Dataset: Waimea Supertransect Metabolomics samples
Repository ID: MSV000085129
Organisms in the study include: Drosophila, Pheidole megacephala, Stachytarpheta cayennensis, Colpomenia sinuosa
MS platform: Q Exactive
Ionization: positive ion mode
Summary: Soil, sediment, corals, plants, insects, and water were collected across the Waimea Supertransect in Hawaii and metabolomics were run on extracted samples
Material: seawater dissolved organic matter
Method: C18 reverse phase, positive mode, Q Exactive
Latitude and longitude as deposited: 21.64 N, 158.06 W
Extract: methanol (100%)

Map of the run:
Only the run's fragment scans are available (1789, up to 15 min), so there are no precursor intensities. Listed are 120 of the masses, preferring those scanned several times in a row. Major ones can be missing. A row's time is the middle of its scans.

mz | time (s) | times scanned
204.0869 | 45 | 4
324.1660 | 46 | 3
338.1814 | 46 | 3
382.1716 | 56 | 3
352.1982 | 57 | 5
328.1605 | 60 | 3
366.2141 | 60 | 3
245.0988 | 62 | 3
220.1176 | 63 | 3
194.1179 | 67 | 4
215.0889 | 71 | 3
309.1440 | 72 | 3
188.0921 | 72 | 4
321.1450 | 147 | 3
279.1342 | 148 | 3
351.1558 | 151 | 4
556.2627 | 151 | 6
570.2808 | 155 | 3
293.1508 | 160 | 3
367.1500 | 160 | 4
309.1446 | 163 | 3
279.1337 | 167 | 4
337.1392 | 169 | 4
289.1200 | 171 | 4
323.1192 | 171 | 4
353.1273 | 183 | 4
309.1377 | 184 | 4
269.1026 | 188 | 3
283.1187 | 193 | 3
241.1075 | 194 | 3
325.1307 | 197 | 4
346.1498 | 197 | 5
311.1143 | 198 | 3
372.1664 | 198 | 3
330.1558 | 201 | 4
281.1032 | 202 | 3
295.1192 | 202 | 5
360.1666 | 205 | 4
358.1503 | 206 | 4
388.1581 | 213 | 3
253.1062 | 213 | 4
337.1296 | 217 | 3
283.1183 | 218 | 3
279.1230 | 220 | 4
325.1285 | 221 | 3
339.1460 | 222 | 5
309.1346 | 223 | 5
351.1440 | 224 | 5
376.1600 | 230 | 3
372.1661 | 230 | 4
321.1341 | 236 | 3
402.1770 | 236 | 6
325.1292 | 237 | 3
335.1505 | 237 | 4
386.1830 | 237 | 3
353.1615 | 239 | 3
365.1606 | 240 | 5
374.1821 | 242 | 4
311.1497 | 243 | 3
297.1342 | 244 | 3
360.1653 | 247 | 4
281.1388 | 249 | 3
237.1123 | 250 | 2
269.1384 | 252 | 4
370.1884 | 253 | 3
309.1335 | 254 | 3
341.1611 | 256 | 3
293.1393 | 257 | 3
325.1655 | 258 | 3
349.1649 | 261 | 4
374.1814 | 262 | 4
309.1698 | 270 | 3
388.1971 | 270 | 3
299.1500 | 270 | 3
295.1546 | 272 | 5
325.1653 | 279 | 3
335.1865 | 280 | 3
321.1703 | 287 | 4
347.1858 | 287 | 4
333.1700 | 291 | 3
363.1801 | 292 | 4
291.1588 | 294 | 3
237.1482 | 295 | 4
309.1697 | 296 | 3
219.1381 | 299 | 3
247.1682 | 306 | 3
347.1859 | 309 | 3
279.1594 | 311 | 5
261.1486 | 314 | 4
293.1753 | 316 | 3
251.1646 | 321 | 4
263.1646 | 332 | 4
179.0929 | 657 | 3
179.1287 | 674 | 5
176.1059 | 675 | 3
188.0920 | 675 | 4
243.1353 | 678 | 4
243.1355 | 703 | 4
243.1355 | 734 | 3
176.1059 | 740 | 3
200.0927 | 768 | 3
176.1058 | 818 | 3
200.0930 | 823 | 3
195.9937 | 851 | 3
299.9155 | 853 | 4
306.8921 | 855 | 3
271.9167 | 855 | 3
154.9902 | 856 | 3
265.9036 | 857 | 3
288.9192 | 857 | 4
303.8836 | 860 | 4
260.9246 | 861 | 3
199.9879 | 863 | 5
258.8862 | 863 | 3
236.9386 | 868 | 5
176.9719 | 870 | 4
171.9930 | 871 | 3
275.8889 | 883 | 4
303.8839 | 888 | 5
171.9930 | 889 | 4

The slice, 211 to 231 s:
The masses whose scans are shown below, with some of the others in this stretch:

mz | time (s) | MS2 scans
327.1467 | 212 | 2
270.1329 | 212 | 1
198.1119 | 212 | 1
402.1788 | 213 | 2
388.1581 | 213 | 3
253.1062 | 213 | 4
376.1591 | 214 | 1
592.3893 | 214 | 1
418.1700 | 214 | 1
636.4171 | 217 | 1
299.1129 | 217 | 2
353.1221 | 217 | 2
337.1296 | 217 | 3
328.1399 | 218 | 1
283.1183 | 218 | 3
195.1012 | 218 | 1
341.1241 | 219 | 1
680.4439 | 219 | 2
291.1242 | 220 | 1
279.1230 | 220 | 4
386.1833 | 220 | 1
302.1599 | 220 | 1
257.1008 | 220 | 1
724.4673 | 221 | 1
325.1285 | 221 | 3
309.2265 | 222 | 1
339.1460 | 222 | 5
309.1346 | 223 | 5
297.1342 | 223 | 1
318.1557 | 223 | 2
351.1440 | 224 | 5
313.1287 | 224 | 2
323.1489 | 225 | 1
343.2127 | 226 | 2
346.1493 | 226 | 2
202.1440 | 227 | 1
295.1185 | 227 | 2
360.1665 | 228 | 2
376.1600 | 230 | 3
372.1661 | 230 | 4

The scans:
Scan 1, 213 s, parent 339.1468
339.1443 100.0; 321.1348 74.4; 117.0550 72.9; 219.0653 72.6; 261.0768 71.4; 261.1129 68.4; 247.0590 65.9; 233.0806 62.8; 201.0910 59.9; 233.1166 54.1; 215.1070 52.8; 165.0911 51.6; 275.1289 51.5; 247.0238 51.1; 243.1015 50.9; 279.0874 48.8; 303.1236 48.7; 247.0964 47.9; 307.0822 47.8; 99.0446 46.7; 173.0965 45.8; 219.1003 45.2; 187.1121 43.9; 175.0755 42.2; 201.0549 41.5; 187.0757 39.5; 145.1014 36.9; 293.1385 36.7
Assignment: Likely metal adduct ion. Estimated probability 0.51.

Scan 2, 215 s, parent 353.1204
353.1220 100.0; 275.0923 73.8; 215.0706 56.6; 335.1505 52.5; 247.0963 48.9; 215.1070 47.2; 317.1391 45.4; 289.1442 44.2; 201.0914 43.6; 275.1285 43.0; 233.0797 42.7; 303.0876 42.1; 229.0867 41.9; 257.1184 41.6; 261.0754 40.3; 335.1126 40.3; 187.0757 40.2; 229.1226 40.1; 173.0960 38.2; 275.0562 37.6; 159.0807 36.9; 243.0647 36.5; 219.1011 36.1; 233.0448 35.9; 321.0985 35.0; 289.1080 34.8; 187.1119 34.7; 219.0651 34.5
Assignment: Ion formula probably C17H21O8+. Estimated probability 0.72.
Assigned peaks: 353.1220 C17H21O8+ precursor; 335.1126 C17H19O7+ loss of H2O; 321.0985 C16H17O7+ loss of CH4O; 303.0876 C16H15O6+; 289.1080 C16H17O5+ loss of CH2O2 + H2O; 275.1285 C16H19O4+ loss of CH2O4; 275.0923 C15H15O5+ loss of C2H6O3; 275.0562 C14H11O6+; 261.0754 C14H13O5+ loss of C3H8O3; 257.1184 C16H17O3+ loss of CH4O5; 247.0963 C14H15O4+; 243.0647 C14H11O4+; 233.0448 C12H9O5+; 229.1226 C15H17O2+; 229.0867 C14H13O3+; 219.1011 C13H15O3+; 219.0651 C12H11O4+; 215.1070 C14H15O2+; 215.0706 C13H11O3+; 201.0914 C13H13O2+; 187.1119 C13H15O+; 187.0757 C12H11O2+; 173.0960 C12H13O+; 159.0807 C11H11O+

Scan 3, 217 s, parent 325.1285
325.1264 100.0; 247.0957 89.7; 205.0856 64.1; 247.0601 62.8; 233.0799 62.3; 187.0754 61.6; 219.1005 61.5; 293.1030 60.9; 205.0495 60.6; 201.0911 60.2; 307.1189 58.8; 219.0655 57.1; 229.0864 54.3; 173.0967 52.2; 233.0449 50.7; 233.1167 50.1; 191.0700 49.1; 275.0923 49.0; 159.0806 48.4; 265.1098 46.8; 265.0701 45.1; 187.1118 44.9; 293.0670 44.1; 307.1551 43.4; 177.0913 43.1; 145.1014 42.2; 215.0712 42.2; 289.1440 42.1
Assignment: Likely metal adduct ion. Estimated probability 0.54.

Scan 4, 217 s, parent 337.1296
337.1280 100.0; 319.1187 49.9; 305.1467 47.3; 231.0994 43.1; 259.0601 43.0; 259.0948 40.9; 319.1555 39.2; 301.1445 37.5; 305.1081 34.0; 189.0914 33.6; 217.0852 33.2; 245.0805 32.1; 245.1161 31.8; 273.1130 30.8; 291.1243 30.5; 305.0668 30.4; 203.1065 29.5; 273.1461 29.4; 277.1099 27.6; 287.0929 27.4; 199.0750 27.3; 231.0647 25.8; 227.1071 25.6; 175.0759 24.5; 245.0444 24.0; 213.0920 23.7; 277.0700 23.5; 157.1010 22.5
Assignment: Ion C17H21O7+, likely [M+H]+ of C17H20O7; structure open. Estimated probability 0.73.
Assigned peaks: 337.1280 C17H21O7+ precursor; 319.1187 C17H19O6+ loss of H2O; 291.1243 C16H19O5+ loss of CH2O2; 287.0929 C16H15O5+; 277.1099 C15H17O5+ loss of C2H4O2; 277.0700 C14H13O6+ loss of C3H8O; 273.1130 C16H17O4+ loss of CH2O2 + H2O; 259.0601 C14H11O5+; 245.0805 C14H13O4+ loss of C3H8O3; 231.0647 C13H11O4+; 227.1071 C15H15O2+; 213.0920 C14H13O2+; 203.1065 C13H15O2+; 199.0750 C13H11O2+; 189.0914 C12H13O2+; 175.0759 C11H11O2+; 157.1010 C12H13+

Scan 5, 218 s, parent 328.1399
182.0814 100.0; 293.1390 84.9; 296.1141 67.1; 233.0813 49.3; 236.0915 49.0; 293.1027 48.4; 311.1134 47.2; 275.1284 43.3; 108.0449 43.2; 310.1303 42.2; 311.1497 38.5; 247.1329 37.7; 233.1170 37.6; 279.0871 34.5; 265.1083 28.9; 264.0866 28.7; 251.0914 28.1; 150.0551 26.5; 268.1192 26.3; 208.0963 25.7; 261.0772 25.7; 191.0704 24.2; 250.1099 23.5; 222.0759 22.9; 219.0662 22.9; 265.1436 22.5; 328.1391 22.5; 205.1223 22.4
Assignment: Ion formula probably C15H22NO7+. This scan alone may not settle the call. Estimated probability 0.77.
Assigned peaks: 328.1391 C15H22NO7+ precursor; 311.1134 C15H19O7+ loss of NH3; 310.1303 C15H20NO6+ loss of H2O; 296.1141 C14H18NO6+ loss of CH4O; 293.1027 C15H17O6+ loss of H2O + NH3; 279.0871 C14H15O6+; 268.1192 C13H18NO5+ loss of C2H4O2; 265.1083 C14H17O5+ loss of CH5NO2; 264.0866 C13H14NO5+; 261.0772 C14H13O5+; 251.0914 C13H15O5+ loss of C2H7NO2; 250.1099 C13H16NO4+ loss of C2H6O3; 236.0915 C12H14NO4+ loss of C3H8O3; 233.1170 C14H17O3+ loss of CH5NO4; 233.0813 C13H13O4+; 222.0759 C11H12NO4+; 219.0662 C12H11O4+; 208.0963 C11H14NO3+; 205.1223 C13H17O2+; 191.0704 C11H11O3+; 182.0814 C9H12NO3+; 150.0551 C8H8NO2+

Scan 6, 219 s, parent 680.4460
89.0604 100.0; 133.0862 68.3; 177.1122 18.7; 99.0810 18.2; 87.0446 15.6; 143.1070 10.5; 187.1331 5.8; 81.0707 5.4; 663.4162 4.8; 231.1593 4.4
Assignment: [M+NH4]+ of C30H62O15; a weak lead is OCCOCCOCCOCCOCCOCCOCCCCOCCOCCOCCOCCOCCOCCOCCO or something close to it. Estimated probability 0.52.
Assigned peaks: 663.4162 C30H63O15+ loss of NH3; 231.1593 C12H23O4+; 187.1331 C10H19O3+; 177.1122 C8H17O4+; 143.1070 C8H15O2+; 133.0862 C6H13O3+; 99.0810 C6H11O+; 89.0604 C4H9O2+; 87.0446 C4H7O2+; 81.0707 C6H9+

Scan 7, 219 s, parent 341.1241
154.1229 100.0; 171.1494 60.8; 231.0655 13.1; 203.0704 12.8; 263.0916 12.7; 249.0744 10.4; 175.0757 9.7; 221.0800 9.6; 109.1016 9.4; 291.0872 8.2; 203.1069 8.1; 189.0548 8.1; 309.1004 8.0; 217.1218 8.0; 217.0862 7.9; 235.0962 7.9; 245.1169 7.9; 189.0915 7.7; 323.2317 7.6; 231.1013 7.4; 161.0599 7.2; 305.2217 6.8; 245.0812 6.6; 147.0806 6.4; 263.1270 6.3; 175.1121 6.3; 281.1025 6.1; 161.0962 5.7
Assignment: Ion C16H21O8+, likely [M+H]+ of C16H20O8; structure open. Much of the strong signal is not assigned to this ion.

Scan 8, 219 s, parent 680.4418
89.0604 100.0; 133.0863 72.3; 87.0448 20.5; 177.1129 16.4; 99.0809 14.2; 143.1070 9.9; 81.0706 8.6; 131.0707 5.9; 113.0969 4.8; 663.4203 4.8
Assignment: Ion C30H66NO15+, likely [M+NH4]+ of C30H62O15; structure open. Estimated probability 0.85. Likely class: Organooxygen compounds.
Assigned peaks: 663.4203 C30H63O15+ loss of NH3; 177.1129 C8H17O4+; 143.1070 C8H15O2+; 133.0863 C6H13O3+; 131.0707 C6H11O3+; 113.0969 C7H13O+; 99.0809 C6H11O+; 89.0604 C4H9O2+; 87.0448 C4H7O2+; 81.0706 C6H9+
Structure candidates for C30H62O15 [M+NH4]+, most likely first: CCOCCOCCOCCOCCOCCOCCOCCOCCOCCOCCOCCOCCOCCOCCO, p=43%; OCCOCCOCCOCCOCCOCCOCCCCOCCOCCOCCOCCOCCOCCOCCO, p=17%; other, p=40%

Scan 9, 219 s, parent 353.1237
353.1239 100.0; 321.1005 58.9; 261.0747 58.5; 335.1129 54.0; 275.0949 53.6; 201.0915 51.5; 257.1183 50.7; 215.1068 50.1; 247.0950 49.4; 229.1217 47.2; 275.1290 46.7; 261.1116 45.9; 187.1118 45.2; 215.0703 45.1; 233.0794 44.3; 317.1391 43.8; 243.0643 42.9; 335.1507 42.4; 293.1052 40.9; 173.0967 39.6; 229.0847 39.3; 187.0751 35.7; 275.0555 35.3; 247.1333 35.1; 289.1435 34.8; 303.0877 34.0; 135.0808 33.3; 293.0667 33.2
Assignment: Ion C17H21O8+, likely [M+H]+ of C17H20O8; structure open. Estimated probability 0.83.
Assigned peaks: 353.1239 C17H21O8+ precursor; 335.1129 C17H19O7+ loss of H2O; 321.1005 C16H17O7+ loss of CH4O; 303.0877 C16H15O6+; 293.1052 C15H17O6+ loss of C2H4O2; 293.0667 C14H13O7+ loss of C3H8O; 275.1290 C16H19O4+ loss of CH2O4; 275.0555 C14H11O6+; 261.1116 C15H17O4+ loss of C2H4O4; 257.1183 C16H17O3+ loss of CH4O5; 247.1333 C15H19O3+; 215.1068 C14H15O2+; 215.0703 C13H11O3+; 201.0915 C13H13O2+; 187.1118 C13H15O+; 187.0751 C12H11O2+; 173.0967 C12H13O+; 135.0808 C9H11O+
Structure candidates for C17H20O8 [M+H]+, most likely first: Perenniporide d, CCc1c(OC)cc2c(c1O)C(=O)CC1(OC)OC(=O)C(O)CC21O, p=6%; COC(=O)CC1(C)C=C(CC2=CC(C)(CC(=O)OC)OC2=O)C(=O)O1, p=5%; COC(=O)CC1C(=O)CC2(CC1=O)CC(=O)C(CC(=O)OC)C(=O)C2, p=3%; COC(C=O)C12CCC3OC(=O)C4(OC1O)C1C(CC342)OC(=O)C1C, p=3%; other, p=83%

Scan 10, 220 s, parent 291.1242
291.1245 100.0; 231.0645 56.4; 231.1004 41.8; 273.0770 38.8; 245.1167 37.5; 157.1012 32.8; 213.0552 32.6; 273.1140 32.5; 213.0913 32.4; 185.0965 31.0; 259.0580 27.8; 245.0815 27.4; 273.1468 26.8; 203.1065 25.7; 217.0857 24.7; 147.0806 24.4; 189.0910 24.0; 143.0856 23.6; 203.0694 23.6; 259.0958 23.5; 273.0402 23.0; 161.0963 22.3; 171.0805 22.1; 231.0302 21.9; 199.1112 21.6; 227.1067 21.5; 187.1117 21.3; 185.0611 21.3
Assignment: Composition C16H19O5+; not identified further. Estimated probability 0.99.
Assigned peaks: 291.1245 C16H19O5+ precursor; 273.1140 C16H17O4+ loss of H2O; 245.1167 C15H17O3+ loss of CH2O2; 245.0815 C14H13O4+ loss of C2H6O; 227.1067 C15H15O2+ loss of CH2O2 + H2O; 217.0857 C13H13O3+ loss of C3H6O2; 213.0913 C14H13O2+ loss of C2H6O3; 213.0552 C13H9O3+; 203.1065 C13H15O2+ loss of C3H4O3; 189.0910 C12H13O2+; 187.1117 C13H15O+; 185.0965 C13H13O+; 185.0611 C12H9O2+; 171.0805 C12H11O+; 161.0963 C11H13O+; 157.1012 C12H13+; 147.0806 C10H11O+; 143.0856 C11H11+

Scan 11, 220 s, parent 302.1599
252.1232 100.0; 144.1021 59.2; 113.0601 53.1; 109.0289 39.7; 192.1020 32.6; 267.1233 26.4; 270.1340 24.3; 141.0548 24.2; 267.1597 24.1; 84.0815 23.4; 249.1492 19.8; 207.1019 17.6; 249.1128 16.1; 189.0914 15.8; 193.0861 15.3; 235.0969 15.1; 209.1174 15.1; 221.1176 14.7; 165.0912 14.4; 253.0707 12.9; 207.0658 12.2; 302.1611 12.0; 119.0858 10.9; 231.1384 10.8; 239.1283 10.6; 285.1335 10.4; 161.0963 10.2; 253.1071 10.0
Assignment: Ion formula probably C14H24NO6+. This scan alone may not settle the call. Estimated probability 0.88.
Assigned peaks: 302.1611 C14H24NO6+ precursor; 285.1335 C14H21O6+ loss of NH3; 270.1340 C13H20NO5+ loss of CH4O; 267.1233 C14H19O5+ loss of H2O + NH3; 253.1071 C13H17O5+; 252.1232 C13H18NO4+; 249.1128 C14H17O4+ loss of 2 H2O + NH3; 239.1283 C13H19O4+ loss of CH5NO2; 235.0969 C13H15O4+; 221.1176 C13H17O3+; 209.1174 C12H17O3+ loss of C2H7NO3; 207.1019 C12H15O3+; 207.0658 C11H11O4+; 193.0861 C11H13O3+; 192.1020 C11H14NO2+; 189.0914 C12H13O2+; 165.0912 C10H13O2+; 161.0963 C11H13O+; 141.0548 C7H9O3+; 119.0858 C9H11+; 113.0601 C6H9O2+; 109.0289 C6H5O2+

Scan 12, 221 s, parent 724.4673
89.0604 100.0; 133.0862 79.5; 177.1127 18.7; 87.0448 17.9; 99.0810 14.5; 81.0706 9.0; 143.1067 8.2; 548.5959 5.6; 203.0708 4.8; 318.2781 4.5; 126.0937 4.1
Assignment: Ion formula probably C32H70NO16+. Estimated probability 0.59.
Assigned peaks: 203.0708 C12H11O3+; 177.1127 C8H17O4+; 143.1067 C8H15O2+; 133.0862 C6H13O3+; 99.0810 C6H11O+; 89.0604 C4H9O2+; 87.0448 C4H7O2+; 81.0706 C6H9+
Structure candidates for C32H66O16 [M+NH4]+, most likely first: OCCOCCOCCOCCOCCOCCOCCOCCCCOCCOCCOCCOCCOCCOCCOCCO (in silico), p=11%; CCOCCOCCOCCOCCOCCOCCOCCOCCOCCOCCOCCOCCOCCOCCOCCO, p=4%; other, p=85%

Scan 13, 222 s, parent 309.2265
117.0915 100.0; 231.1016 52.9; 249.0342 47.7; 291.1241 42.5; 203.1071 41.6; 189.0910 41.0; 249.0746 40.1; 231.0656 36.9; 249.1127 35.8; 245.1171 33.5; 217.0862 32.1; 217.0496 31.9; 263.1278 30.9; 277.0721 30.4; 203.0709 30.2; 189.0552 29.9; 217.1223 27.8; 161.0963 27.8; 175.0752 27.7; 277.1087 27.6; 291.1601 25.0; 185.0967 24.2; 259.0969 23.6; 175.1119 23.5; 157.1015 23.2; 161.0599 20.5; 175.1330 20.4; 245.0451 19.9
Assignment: Composition C15H33O6+; not identified further. This scan alone may not settle the call. Much of the strong signal is not assigned to this ion.

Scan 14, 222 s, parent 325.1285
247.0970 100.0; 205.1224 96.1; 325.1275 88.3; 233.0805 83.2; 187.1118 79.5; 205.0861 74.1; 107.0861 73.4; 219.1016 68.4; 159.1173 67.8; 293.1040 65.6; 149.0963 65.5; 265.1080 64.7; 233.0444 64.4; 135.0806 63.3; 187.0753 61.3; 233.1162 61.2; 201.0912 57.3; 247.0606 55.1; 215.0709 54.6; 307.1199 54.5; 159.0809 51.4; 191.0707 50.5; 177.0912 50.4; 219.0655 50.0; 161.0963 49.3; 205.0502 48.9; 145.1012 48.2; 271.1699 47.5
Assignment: Ion formula probably C16H21O7+. This scan alone may not settle the call. Estimated probability 0.82.
Assigned peaks: 325.1275 C16H21O7+ precursor; 307.1199 C16H19O6+ loss of H2O; 293.1040 C15H17O6+ loss of CH4O; 265.1080 C14H17O5+ loss of C2H4O2; 247.0970 C14H15O4+ loss of C2H6O3; 247.0606 C13H11O5+; 233.0805 C13H13O4+ loss of C3H8O3; 219.1016 C13H15O3+; 219.0655 C12H11O4+; 215.0709 C13H11O3+; 205.1224 C13H17O2+; 205.0861 C12H13O3+; 205.0502 C11H9O4+; 201.0912 C13H13O2+; 191.0707 C11H11O3+; 187.1118 C13H15O+; 187.0753 C12H11O2+; 177.0912 C11H13O2+; 161.0963 C11H13O+; 159.1173 C12H15+; 159.0809 C11H11O+; 149.0963 C10H13O+; 145.1012 C11H13+; 135.0806 C9H11O+; 107.0861 C8H11+

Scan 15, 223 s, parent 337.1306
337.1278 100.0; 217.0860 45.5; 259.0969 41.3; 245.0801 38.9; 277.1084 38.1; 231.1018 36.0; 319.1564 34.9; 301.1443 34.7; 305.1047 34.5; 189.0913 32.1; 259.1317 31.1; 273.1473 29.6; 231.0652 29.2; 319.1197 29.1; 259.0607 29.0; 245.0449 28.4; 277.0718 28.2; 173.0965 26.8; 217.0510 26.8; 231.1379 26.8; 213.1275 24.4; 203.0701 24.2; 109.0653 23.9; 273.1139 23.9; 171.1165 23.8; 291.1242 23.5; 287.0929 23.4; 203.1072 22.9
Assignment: Ion formula probably C17H21O7+. This scan alone may not settle the call. Estimated probability 0.67.
Assigned peaks: 337.1278 C17H21O7+ precursor; 319.1197 C17H19O6+ loss of H2O; 305.1047 C16H17O6+ loss of CH4O; 291.1242 C16H19O5+ loss of CH2O2; 287.0929 C16H15O5+; 277.1084 C15H17O5+ loss of C2H4O2; 277.0718 C14H13O6+ loss of C3H8O; 273.1139 C16H17O4+ loss of CH2O2 + H2O; 259.0969 C15H15O4+ loss of C2H6O3; 259.0607 C14H11O5+; 231.1379 C15H19O2+; 231.1018 C14H15O3+; 231.0652 C13H11O4+; 217.0860 C13H13O3+; 217.0510 C12H9O4+; 213.1275 C15H17O+; 203.1072 C13H15O2+; 203.0701 C12H11O3+; 189.0913 C12H13O2+; 173.0965 C12H13O+; 171.1165 C13H15+; 109.0653 C7H9O+

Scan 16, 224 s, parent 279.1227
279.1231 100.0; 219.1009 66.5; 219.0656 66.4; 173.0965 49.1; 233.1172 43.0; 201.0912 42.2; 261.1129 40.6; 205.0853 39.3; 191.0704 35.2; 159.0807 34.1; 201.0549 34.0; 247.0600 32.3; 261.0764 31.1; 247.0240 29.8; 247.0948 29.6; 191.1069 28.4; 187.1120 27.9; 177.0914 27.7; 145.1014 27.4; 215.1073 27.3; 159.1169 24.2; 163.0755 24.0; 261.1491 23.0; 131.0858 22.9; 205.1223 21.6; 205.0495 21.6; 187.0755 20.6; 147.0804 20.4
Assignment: Composition C15H19O5+; not identified further. Estimated probability 1.00.
Assigned peaks: 279.1231 C15H19O5+ precursor; 261.1129 C15H17O4+ loss of H2O; 233.1172 C14H17O3+ loss of CH2O2; 219.0656 C12H11O4+ loss of C3H8O; 215.1073 C14H15O2+ loss of CH2O2 + H2O; 205.1223 C13H17O2+ loss of C2H2O3; 205.0495 C11H9O4+ loss of C4H10O; 201.0912 C13H13O2+ loss of C2H6O3; 201.0549 C12H9O3+; 191.1069 C12H15O2+ loss of C3H4O3; 191.0704 C11H11O3+ loss of C4H8O2; 187.1120 C13H15O+ loss of C2H4O4; 187.0755 C12H11O2+ loss of C3H8O3; 177.0914 C11H13O2+; 173.0965 C12H13O+; 163.0755 C10H11O2+; 159.1169 C12H15+; 159.0807 C11H11O+; 147.0804 C10H11O+; 145.1014 C11H13+; 131.0858 C10H11+

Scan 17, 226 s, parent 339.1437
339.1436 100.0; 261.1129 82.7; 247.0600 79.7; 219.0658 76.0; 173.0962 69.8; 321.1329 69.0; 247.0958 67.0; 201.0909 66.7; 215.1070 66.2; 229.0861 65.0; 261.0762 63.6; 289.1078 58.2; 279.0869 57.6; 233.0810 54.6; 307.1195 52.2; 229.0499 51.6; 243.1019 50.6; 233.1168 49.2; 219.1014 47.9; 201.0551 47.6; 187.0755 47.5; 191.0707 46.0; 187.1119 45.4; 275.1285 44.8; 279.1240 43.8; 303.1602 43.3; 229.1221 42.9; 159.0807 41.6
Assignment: Likely metal adduct ion. Estimated probability 0.51.

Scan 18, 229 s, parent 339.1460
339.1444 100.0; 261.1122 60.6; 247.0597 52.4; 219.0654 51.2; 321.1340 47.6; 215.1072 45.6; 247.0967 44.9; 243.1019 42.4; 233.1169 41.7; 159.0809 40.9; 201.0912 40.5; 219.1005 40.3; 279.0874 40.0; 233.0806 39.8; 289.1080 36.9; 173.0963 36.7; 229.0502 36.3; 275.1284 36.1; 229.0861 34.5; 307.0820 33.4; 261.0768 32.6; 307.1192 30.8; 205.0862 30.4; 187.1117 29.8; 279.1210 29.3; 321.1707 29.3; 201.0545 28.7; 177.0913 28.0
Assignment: Ion C17H23O7+, likely [M+H]+ of C17H22O7; structure open. Estimated probability 0.85.
Assigned peaks: 339.1444 C17H23O7+ precursor; 321.1340 C17H21O6+ loss of H2O; 307.1192 C16H19O6+ loss of CH4O; 289.1080 C16H17O5+; 279.0874 C14H15O6+ loss of C3H8O; 275.1284 C16H19O4+ loss of CH2O2 + H2O; 261.1122 C15H17O4+ loss of C2H6O3; 261.0768 C14H13O5+; 247.0967 C14H15O4+ loss of C3H8O3; 243.1019 C15H15O3+; 233.1169 C14H17O3+; 233.0806 C13H13O4+; 229.0861 C14H13O3+; 219.0654 C12H11O4+; 215.1072 C14H15O2+; 205.0862 C12H13O3+; 201.0912 C13H13O2+; 187.1117 C13H15O+; 177.0913 C11H13O2+; 173.0963 C12H13O+; 159.0809 C11H11O+

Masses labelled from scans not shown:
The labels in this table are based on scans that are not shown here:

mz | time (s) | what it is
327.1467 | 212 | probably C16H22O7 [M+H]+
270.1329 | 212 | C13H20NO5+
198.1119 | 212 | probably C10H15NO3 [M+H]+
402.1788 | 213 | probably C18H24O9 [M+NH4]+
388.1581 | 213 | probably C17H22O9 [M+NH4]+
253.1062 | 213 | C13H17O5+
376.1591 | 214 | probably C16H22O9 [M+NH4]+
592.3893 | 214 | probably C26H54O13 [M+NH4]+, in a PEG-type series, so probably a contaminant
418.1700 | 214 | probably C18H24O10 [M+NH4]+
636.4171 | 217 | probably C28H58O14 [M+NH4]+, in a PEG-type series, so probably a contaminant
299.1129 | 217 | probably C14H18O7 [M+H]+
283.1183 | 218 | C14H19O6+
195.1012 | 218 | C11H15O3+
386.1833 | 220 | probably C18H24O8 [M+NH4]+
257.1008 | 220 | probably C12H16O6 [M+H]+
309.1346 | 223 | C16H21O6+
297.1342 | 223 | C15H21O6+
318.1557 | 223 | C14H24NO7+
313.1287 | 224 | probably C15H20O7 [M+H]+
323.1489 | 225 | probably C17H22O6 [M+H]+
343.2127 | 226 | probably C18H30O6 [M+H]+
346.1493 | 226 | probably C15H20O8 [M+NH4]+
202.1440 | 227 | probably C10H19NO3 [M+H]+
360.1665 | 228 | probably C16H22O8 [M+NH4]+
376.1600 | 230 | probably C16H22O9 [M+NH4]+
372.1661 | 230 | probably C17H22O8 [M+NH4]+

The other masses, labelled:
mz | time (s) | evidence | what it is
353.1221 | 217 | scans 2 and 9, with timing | probably [M+H-H2O]+ of the molecule that gives 388.1581 (C17H22O9)
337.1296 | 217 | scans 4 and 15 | probably C17H20O7 [M+H]+
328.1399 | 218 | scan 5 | tentatively C15H22NO7+
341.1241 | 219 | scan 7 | probably C16H20O8 [M+H]+ (the spectrum may be mixed)
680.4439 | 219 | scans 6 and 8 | tentatively OCCOCCOCCOCCOCCOCCOCCCCOCCOCCOCCOCCOCCOCCOCCO or an isomer, C30H62O15 [M+NH4]+, usually a lab contaminant
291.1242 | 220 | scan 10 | C16H19O5+
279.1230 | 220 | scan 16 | C15H19O5+
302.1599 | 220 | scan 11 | tentatively C14H24NO6+
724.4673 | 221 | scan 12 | tentatively C32H70NO16+, in a PEG-type series, so probably a contaminant
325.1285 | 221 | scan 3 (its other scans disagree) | probably a metal adduct ion
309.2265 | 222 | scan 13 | probably C15H33O6+ (the spectrum may be mixed)
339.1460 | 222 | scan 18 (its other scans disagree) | probably C17H22O7 [M+H]+
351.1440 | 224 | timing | probably [M+H-H2O]+ of the molecule that gives 386.1833 (C18H24O8)
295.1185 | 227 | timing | probably [M+H-H2O]+ of the molecule that gives 313.1287 (C15H20O7)

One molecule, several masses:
- At 213 s, 2 masses probably come from one molecule, C17H22O9: 388.1581 [M+NH4]+ and 353.1221 [M+H-H2O]+.
- At 220 s, 2 masses probably come from one molecule, C18H24O8: 386.1833 [M+NH4]+ and 351.1440 [M+H-H2O]+.
- At 224 s, 2 masses probably come from one molecule, C15H20O7: 313.1287 [M+H]+ and 295.1185 [M+H-H2O]+.